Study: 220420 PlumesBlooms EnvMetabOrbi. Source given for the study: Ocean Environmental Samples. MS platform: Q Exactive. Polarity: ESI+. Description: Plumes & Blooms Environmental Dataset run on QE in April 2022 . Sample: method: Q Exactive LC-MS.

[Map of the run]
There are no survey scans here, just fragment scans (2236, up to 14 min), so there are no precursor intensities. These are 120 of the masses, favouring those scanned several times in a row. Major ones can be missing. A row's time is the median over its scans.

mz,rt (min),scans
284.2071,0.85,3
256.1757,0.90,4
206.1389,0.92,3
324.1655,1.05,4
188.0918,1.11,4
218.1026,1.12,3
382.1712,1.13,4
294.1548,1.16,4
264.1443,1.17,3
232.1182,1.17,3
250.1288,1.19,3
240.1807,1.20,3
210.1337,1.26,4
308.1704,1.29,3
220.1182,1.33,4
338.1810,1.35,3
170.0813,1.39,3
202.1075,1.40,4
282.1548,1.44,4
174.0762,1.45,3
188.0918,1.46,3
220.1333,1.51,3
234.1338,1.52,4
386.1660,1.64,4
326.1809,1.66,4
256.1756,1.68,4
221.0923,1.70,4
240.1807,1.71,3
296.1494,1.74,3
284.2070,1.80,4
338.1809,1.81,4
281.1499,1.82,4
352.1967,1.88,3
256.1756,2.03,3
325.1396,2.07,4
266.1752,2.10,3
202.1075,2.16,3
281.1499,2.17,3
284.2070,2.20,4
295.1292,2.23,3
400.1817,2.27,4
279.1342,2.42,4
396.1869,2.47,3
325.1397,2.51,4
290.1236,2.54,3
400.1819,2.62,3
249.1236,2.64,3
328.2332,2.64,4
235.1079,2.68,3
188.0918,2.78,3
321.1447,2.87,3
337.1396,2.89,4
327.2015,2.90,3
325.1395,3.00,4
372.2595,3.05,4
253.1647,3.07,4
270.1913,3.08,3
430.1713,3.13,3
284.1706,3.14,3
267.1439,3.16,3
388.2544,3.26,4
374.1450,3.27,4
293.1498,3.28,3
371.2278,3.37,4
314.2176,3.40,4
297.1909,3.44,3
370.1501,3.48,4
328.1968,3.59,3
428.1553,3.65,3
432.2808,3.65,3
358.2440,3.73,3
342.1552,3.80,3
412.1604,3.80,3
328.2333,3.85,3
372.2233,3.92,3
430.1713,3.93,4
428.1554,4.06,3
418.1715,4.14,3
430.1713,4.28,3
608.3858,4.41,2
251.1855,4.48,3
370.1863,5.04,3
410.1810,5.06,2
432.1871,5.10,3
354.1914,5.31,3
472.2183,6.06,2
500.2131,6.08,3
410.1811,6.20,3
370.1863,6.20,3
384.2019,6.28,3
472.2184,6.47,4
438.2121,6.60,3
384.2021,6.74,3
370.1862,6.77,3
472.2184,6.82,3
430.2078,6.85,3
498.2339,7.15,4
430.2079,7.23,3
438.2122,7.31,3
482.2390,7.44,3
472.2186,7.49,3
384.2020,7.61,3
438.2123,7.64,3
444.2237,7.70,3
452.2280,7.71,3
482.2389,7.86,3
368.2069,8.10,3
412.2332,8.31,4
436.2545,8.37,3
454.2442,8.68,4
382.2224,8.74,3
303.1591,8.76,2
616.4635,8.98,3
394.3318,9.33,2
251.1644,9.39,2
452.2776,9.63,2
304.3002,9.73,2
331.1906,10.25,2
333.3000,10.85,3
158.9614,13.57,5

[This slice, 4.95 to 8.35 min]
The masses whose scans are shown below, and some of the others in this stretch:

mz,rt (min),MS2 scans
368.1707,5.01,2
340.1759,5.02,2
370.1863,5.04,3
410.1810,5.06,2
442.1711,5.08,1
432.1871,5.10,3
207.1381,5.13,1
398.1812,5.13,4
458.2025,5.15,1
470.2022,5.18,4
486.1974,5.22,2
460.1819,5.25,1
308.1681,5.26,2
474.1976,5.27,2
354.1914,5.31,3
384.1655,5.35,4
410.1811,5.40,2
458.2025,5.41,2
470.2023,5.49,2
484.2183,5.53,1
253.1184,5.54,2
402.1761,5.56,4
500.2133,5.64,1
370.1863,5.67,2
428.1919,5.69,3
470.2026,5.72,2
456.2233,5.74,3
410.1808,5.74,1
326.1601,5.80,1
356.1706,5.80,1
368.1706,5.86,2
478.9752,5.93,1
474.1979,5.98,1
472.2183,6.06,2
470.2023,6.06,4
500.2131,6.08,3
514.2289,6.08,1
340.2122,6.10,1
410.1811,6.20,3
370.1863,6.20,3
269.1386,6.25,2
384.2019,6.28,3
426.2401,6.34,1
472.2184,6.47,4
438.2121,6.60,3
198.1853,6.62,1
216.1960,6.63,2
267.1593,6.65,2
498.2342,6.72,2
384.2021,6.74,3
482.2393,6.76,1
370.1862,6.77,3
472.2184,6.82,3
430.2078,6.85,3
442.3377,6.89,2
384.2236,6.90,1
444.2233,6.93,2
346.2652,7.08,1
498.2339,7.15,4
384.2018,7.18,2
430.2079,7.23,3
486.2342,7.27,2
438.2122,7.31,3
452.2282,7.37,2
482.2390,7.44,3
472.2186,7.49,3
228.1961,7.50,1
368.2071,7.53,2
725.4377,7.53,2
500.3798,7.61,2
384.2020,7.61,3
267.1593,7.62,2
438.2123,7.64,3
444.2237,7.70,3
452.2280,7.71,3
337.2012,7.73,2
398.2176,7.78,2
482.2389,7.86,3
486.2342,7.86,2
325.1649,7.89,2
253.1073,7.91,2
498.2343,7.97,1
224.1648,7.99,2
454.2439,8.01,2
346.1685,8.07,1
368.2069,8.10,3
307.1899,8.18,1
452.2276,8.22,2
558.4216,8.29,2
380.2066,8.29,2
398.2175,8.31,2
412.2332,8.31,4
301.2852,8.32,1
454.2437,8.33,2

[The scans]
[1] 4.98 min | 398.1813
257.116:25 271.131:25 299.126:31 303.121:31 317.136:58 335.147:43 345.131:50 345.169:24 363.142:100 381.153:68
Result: The ion is C19H28NO8+. A better scan would help confirm this.

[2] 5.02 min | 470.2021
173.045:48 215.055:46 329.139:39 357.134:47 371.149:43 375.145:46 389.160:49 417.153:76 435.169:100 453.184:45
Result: C22H32NO10+; most likely C22H28O10 as [M+NH4]+. No structure assigned.
Annotated peaks: m/z 173.045 C7H9O5+; m/z 215.055 C9H11O6+; m/z 329.139 C19H21O5+; m/z 357.134 C20H21O6+; m/z 371.149 C21H23O6+; m/z 375.145 C20H23O7+; m/z 389.160 C21H25O7+

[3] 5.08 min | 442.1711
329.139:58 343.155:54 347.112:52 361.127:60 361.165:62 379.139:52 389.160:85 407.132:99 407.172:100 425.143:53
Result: C20H28NO10+; most likely C20H24O10 as [M+NH4]+. No structure assigned.
Annotated peaks: m/z 329.139 C19H21O5+; m/z 347.112 C18H19O7+; m/z 379.139 C19H23O8+ (CH5NO2 lost)

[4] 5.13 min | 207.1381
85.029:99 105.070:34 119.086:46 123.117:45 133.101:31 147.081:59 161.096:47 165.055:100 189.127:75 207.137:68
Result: The ion is C13H19O2+.
Annotated peaks: m/z 85.029 C4H5O2+; m/z 105.070 C8H9+; m/z 119.086 C9H11+ (C4H8O2 lost); m/z 123.117 C9H15+ (C4H4O2 lost); m/z 133.101 C10H13+ (C3H6O2 lost); m/z 147.081 C10H11O+ (C3H8O lost); m/z 161.096 C11H13O+ (C2H6O lost); m/z 189.127 C13H17O+ (H2O lost); m/z 207.137 precursor
Structure candidates for C13H18O2 [M+H]+, most likely first: CC1=C(C(=O)C=CCO)C(C)(C)CC=C1: 16%; CC(=O)C=C(O)C1=C(C)C=CCC1(C)C: 9%; other: 75%

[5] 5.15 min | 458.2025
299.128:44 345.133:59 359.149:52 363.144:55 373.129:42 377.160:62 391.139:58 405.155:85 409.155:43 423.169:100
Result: C21H32NO10+; most likely C21H28O10 as [M+NH4]+. No structure assigned.
Annotated peaks: m/z 299.128 C18H19O4+; m/z 345.133 C19H21O6+; m/z 359.149 C20H23O6+; m/z 363.144 C19H23O7+; m/z 373.129 C20H21O7+; m/z 377.160 C20H25O7+; m/z 391.139 C20H23O8+; m/z 405.155 C21H25O8+ (2 H2O + NH3 lost)

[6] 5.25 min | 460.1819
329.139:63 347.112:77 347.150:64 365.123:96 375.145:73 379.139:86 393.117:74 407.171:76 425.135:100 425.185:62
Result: C20H30NO11+; most likely C20H26O11 as [M+NH4]+. No structure assigned.
Annotated peaks: m/z 329.139 C19H21O5+; m/z 347.112 C18H19O7+; m/z 347.150 C19H23O6+; m/z 365.123 C18H21O8+; m/z 379.139 C19H23O8+; m/z 393.117 C19H21O9+

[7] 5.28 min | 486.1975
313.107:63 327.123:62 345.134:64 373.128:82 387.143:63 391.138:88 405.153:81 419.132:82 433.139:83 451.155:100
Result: The ion is C22H32NO11+.
Annotated peaks: m/z 327.123 C19H19O5+; m/z 345.134 C19H21O6+; m/z 373.128 C20H21O7+; m/z 387.143 C21H23O7+

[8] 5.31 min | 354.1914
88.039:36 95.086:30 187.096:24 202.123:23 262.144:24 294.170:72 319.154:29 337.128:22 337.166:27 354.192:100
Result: C18H28NO6+; most likely C18H27NO6 as [M+H]+. No structure assigned.
Annotated peaks: m/z 88.039 C3H6NO2+; m/z 95.086 C7H11+; m/z 202.123 C13H16NO+; m/z 262.144 C15H20NO3+ (C3H8O3 lost); m/z 294.170 C16H24NO4+ (C2H4O2 lost); m/z 319.154 C18H23O5+ (H2O + NH3 lost); m/z 337.166 C18H25O6+ (NH3 lost); m/z 354.192 precursor
Structure candidates for C18H27NO6 [M+H]+, most likely first: COC(=O)CC1C(C(C)=CC=CC(C)C(=O)OC)CNC1C(=O)OC (in silico): 14%; other: 86%

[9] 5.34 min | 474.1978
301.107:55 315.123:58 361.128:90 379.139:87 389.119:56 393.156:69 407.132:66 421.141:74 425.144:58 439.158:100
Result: C21H32NO11+; most likely C21H28O11 as [M+NH4]+. No structure assigned.
Annotated peaks: m/z 315.123 C18H19O5+; m/z 361.128 C19H21O7+; m/z 379.139 C19H23O8+; m/z 393.156 C20H25O8+; m/z 425.144 C20H25O10+

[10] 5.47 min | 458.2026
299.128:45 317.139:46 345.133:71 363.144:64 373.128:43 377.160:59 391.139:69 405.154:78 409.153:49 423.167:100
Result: C21H32NO10+; most likely C21H28O10 as [M+NH4]+. No structure assigned.
Annotated peaks: m/z 299.128 C18H19O4+; m/z 317.139 C18H21O5+; m/z 345.133 C19H21O6+; m/z 363.144 C19H23O7+; m/z 373.128 C20H21O7+; m/z 377.160 C20H25O7+; m/z 391.139 C20H23O8+; m/z 405.154 C21H25O8+ (2 H2O + NH3 lost)

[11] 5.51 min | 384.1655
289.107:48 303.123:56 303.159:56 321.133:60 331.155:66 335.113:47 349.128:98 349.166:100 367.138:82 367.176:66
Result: C18H26NO8+; most likely C18H22O8 as [M+NH4]+. No structure assigned.
Annotated peaks: m/z 289.107 C16H17O5+; m/z 303.123 C17H19O5+; m/z 321.133 C17H21O6+ (CH5NO2 lost); m/z 335.113 C17H19O7+; m/z 349.128 C18H21O7+ (H2O + NH3 lost); m/z 367.138 C18H23O8+ (NH3 lost)

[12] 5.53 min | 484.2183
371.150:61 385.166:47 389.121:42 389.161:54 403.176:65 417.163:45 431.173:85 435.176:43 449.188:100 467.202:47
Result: The ion is C23H34NO10+.

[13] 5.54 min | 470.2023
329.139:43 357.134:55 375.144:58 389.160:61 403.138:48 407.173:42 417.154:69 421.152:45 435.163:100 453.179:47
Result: The ion is C22H32NO10+.
Annotated peaks: m/z 329.139 C19H21O5+; m/z 357.134 C20H21O6+; m/z 375.144 C20H23O7+; m/z 389.160 C21H25O7+; m/z 417.154 C22H25O8+ (2 H2O + NH3 lost)

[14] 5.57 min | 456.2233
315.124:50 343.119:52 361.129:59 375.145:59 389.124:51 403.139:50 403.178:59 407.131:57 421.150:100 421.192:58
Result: C22H34NO9+; most likely C22H30O9 as [M+NH4]+. No structure assigned.

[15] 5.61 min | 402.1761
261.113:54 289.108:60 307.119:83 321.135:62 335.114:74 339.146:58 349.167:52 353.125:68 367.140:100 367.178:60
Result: C18H28NO9+; most likely C18H24O9 as [M+NH4]+. No structure assigned.

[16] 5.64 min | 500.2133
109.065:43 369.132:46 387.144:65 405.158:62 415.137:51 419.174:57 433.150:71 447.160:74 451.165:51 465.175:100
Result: The ion is C23H34NO11+.

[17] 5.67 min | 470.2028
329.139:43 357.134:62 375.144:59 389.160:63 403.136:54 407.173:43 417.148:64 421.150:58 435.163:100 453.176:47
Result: C22H32NO10+; most likely C22H28O10 as [M+NH4]+. No structure assigned.
Annotated peaks: m/z 329.139 C19H21O5+; m/z 357.134 C20H21O6+; m/z 375.144 C20H23O7+; m/z 389.160 C21H25O7+; m/z 421.150 C21H25O9+; m/z 453.176 C22H29O10+ (NH3 lost)

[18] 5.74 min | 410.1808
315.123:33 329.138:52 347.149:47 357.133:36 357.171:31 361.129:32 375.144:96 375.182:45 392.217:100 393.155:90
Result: C20H28NO8+; most likely C20H24O8 as [M+NH4]+. No structure assigned.
Annotated peaks: m/z 315.123 C18H19O5+; m/z 329.138 C19H21O5+; m/z 347.149 C19H23O6+ (CH5NO2 lost); m/z 357.133 C20H21O6+ (2 H2O + NH3 lost); m/z 361.129 C19H21O7+; m/z 375.144 C20H23O7+ (H2O + NH3 lost); m/z 393.155 C20H25O8+ (NH3 lost)

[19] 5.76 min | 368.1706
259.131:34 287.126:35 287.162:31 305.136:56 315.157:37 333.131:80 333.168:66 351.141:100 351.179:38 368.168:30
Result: The ion is C18H26NO7+. Another ion of the same compound would help confirm this.

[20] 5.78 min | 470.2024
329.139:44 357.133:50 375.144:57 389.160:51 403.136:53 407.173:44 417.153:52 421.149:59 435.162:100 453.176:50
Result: C22H32NO10+; most likely C22H28O10 as [M+NH4]+. No structure assigned.
Annotated peaks: m/z 329.139 C19H21O5+; m/z 357.133 C20H21O6+; m/z 375.144 C20H23O7+; m/z 389.160 C21H25O7+; m/z 421.149 C21H25O9+; m/z 453.176 C22H29O10+ (NH3 lost)

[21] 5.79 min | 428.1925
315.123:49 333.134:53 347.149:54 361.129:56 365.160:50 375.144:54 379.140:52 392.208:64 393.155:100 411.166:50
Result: Likely metal adduct ion.

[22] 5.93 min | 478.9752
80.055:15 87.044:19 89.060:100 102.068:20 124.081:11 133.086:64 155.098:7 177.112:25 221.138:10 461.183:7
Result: Small ions: 133.086 C6H13O3+, 89.060 C4H9O2+, 87.044 C4H7O2+. Commonly read as 133.086 (polyethylene glycol unit), 89.060 (polyethylene glycol unit), though other structures fit.

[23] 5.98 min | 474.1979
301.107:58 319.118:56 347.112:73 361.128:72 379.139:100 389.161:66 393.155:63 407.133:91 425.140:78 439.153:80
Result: Ion formula probably C21H32NO11+.
Annotated peaks: m/z 347.112 C18H19O7+; m/z 361.128 C19H21O7+; m/z 379.139 C19H23O8+; m/z 393.155 C20H25O8+; m/z 407.133 C20H23O9+

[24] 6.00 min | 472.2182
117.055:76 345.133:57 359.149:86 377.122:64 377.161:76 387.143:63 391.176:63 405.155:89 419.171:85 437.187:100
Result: C22H34NO10+; most likely C22H30O10 as [M+NH4]+. No structure assigned.
Annotated peaks: m/z 117.055 C5H9O3+; m/z 345.133 C19H21O6+; m/z 359.149 C20H23O6+; m/z 377.161 C20H25O7+; m/z 387.143 C21H23O7+; m/z 391.176 C21H27O7+; m/z 405.155 C21H25O8+; m/z 419.171 C22H27O8+ (2 H2O + NH3 lost)

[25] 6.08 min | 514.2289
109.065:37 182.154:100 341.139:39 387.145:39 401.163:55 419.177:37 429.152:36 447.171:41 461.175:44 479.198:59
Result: The ion is C24H36NO11+. A better scan would help confirm this.

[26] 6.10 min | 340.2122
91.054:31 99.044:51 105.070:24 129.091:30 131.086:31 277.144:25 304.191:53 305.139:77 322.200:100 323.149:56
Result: The ion is C18H30NO5+.
Annotated peaks: m/z 91.054 C7H7+; m/z 99.044 C5H7O2+; m/z 105.070 C8H9+; m/z 129.091 C7H13O2+; m/z 131.086 C10H11+; m/z 277.144 C16H21O4+; m/z 304.191 C18H26NO3+ (2 H2O lost)

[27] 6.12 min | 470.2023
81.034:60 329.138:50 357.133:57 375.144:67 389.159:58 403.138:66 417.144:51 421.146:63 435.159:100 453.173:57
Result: C22H32NO10+; most likely C22H28O10 as [M+NH4]+. No structure assigned.
Annotated peaks: m/z 81.034 C5H5O+; m/z 329.138 C19H21O5+; m/z 357.133 C20H21O6+; m/z 375.144 C20H23O7+; m/z 389.159 C21H25O7+; m/z 403.138 C21H23O8+

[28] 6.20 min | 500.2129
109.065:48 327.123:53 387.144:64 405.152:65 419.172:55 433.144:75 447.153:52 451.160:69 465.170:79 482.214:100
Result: C23H34NO11+; most likely C23H30O11 as [M+NH4]+. No structure assigned.
Annotated peaks: m/z 109.065 C7H9O+; m/z 387.144 C21H23O7+; m/z 419.172 C22H27O8+; m/z 451.160 C22H27O10+

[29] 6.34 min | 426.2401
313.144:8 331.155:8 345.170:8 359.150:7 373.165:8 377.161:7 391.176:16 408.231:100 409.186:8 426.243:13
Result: Tentative formulas, best first: C22H37NO5P+, score 0.79. The first would be C22H36NO5P as [M+H]+. Neutral losses: H2O to 408.231.

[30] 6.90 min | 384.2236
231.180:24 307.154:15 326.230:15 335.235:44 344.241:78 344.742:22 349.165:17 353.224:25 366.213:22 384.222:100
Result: Neutral losses: H2O to 366.213.

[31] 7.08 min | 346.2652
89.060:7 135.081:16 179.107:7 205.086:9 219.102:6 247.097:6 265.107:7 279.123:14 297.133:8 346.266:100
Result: Small ions: 135.081 C9H11O+, 89.060 C4H9O2+. Commonly read as 89.060 (polyethylene glycol unit), though other structures fit.

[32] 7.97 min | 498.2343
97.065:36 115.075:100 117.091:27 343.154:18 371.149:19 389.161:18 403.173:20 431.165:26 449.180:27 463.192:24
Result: C24H36NO10+; most likely C24H32O10 as [M+NH4]+. No structure assigned.
Annotated peaks: m/z 97.065 C6H9O+; m/z 115.075 C6H11O2+; m/z 117.091 C6H13O2+; m/z 371.149 C21H23O6+; m/z 389.161 C21H25O7+; m/z 449.180 C23H29O9+

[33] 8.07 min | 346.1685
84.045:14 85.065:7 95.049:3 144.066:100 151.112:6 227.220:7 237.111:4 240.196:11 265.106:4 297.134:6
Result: Tentative formulas, best first: C16H28NO5S+, score 0.54. The first would be C16H27NO5S as [M+H]+. If C16H28NO5S+: fragment formulas: 240.196 C14H26NO2+, 151.112 C10H15O+, 144.066 C6H10NO3+, 85.065 C5H9O+, 84.045 C4H6NO+.

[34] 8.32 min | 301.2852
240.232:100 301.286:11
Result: Likely lauramidopropyl dimethylamine oxide, CCCCCCCCCCCC(=O)NCCC[N+](C)(C)[O-] or a close isomer (C17H36N2O2, [M+H]+). Class: Fatty Acyls.
Annotated peaks: m/z 240.232 C15H30NO+ (C2H7NO lost); m/z 301.286 precursor

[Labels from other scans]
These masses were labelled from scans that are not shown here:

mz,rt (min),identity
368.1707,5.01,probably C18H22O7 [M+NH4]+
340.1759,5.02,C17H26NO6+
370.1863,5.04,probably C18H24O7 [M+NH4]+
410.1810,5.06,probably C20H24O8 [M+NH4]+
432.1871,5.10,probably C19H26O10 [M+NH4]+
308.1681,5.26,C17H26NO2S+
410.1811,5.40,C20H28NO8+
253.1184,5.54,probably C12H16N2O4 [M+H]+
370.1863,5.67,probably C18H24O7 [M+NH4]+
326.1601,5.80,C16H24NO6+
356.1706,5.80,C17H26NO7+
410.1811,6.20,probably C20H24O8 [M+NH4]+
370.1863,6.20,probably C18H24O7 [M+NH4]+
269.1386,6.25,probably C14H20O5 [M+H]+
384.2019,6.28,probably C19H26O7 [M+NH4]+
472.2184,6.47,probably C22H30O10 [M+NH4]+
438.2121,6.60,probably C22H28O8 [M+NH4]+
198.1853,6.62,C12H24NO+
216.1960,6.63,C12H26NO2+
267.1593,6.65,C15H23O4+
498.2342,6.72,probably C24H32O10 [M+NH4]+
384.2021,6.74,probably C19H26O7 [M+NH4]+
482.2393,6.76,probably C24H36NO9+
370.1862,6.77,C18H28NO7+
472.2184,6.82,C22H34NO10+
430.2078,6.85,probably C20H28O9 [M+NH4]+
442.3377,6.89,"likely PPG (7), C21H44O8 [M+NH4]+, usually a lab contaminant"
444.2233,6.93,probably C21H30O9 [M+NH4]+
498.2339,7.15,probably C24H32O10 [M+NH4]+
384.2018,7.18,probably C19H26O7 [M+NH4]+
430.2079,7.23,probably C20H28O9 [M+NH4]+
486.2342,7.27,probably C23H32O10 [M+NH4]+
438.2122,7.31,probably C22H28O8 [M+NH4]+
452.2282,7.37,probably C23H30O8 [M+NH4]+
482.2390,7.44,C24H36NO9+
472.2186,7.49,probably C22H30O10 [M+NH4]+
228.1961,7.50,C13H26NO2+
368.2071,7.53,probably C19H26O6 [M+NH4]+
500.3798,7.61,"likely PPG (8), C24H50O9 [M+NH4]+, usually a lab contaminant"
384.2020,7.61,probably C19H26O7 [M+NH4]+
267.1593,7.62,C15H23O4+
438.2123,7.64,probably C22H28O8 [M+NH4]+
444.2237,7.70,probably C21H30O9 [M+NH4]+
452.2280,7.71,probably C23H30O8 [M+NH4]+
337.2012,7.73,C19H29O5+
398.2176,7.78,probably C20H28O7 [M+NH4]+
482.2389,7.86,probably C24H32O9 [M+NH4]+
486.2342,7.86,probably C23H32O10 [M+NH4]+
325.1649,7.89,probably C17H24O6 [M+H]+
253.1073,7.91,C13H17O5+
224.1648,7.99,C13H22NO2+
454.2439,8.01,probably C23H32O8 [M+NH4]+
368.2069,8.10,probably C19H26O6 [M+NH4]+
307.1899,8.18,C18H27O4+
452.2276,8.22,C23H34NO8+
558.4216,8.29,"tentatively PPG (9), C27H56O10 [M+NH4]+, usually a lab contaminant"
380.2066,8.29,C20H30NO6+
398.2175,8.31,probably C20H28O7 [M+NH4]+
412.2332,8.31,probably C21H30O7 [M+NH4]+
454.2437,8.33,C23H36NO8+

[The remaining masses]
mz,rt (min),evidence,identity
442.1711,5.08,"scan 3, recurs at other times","probably C20H24O10 [M+NH4]+ (perhaps background, or a peak's tail)"
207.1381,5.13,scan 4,C13H19O2+
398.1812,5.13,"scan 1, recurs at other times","probably C19H28NO8+ (perhaps background, or a peak's tail)"
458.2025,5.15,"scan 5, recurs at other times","probably C21H28O10 [M+NH4]+ (perhaps background, or a peak's tail)"
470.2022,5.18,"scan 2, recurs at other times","probably C22H28O10 [M+NH4]+ (perhaps background, or a peak's tail)"
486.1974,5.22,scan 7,C22H32NO11+
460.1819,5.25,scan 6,probably C20H26O11 [M+NH4]+
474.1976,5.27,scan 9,probably C21H28O11 [M+NH4]+
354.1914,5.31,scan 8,probably C18H27NO6 [M+H]+
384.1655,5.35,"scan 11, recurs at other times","probably C18H22O8 [M+NH4]+ (perhaps background, or a peak's tail)"
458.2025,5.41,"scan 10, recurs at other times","probably C21H28O10 [M+NH4]+ (perhaps background, or a peak's tail)"
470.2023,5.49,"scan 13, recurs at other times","C22H32NO10+ (perhaps background, or a peak's tail)"
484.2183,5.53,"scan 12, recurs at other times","probably C23H34NO10+ (perhaps background, or a peak's tail)"
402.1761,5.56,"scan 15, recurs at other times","probably C18H24O9 [M+NH4]+ (perhaps background, or a peak's tail)"
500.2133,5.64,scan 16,probably C23H34NO11+
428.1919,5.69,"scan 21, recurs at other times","probably a metal adduct ion (perhaps background, or a peak's tail)"
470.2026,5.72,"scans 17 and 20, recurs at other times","probably C22H28O10 [M+NH4]+ (perhaps background, or a peak's tail)"
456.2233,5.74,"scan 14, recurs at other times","probably C22H30O9 [M+NH4]+ (perhaps background, or a peak's tail)"
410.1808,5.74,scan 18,probably C20H24O8 [M+NH4]+
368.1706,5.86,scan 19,probably C18H26NO7+
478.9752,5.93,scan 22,unassigned
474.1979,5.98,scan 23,tentatively C21H32NO11+
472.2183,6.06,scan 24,probably C22H30O10 [M+NH4]+
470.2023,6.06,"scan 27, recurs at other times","probably C22H28O10 [M+NH4]+ (perhaps background, or a peak's tail)"
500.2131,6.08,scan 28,probably C23H30O11 [M+NH4]+
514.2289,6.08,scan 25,probably C24H36NO11+
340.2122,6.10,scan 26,C18H30NO5+
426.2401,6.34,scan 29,unassigned
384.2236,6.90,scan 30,unassigned
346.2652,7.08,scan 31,unassigned
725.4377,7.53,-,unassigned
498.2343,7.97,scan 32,probably C24H32O10 [M+NH4]+
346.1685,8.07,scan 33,unassigned
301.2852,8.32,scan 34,"likely lauramidopropyl dimethylamine oxide or an isomer, C17H36N2O2 [M+H]+, usually a lab contaminant"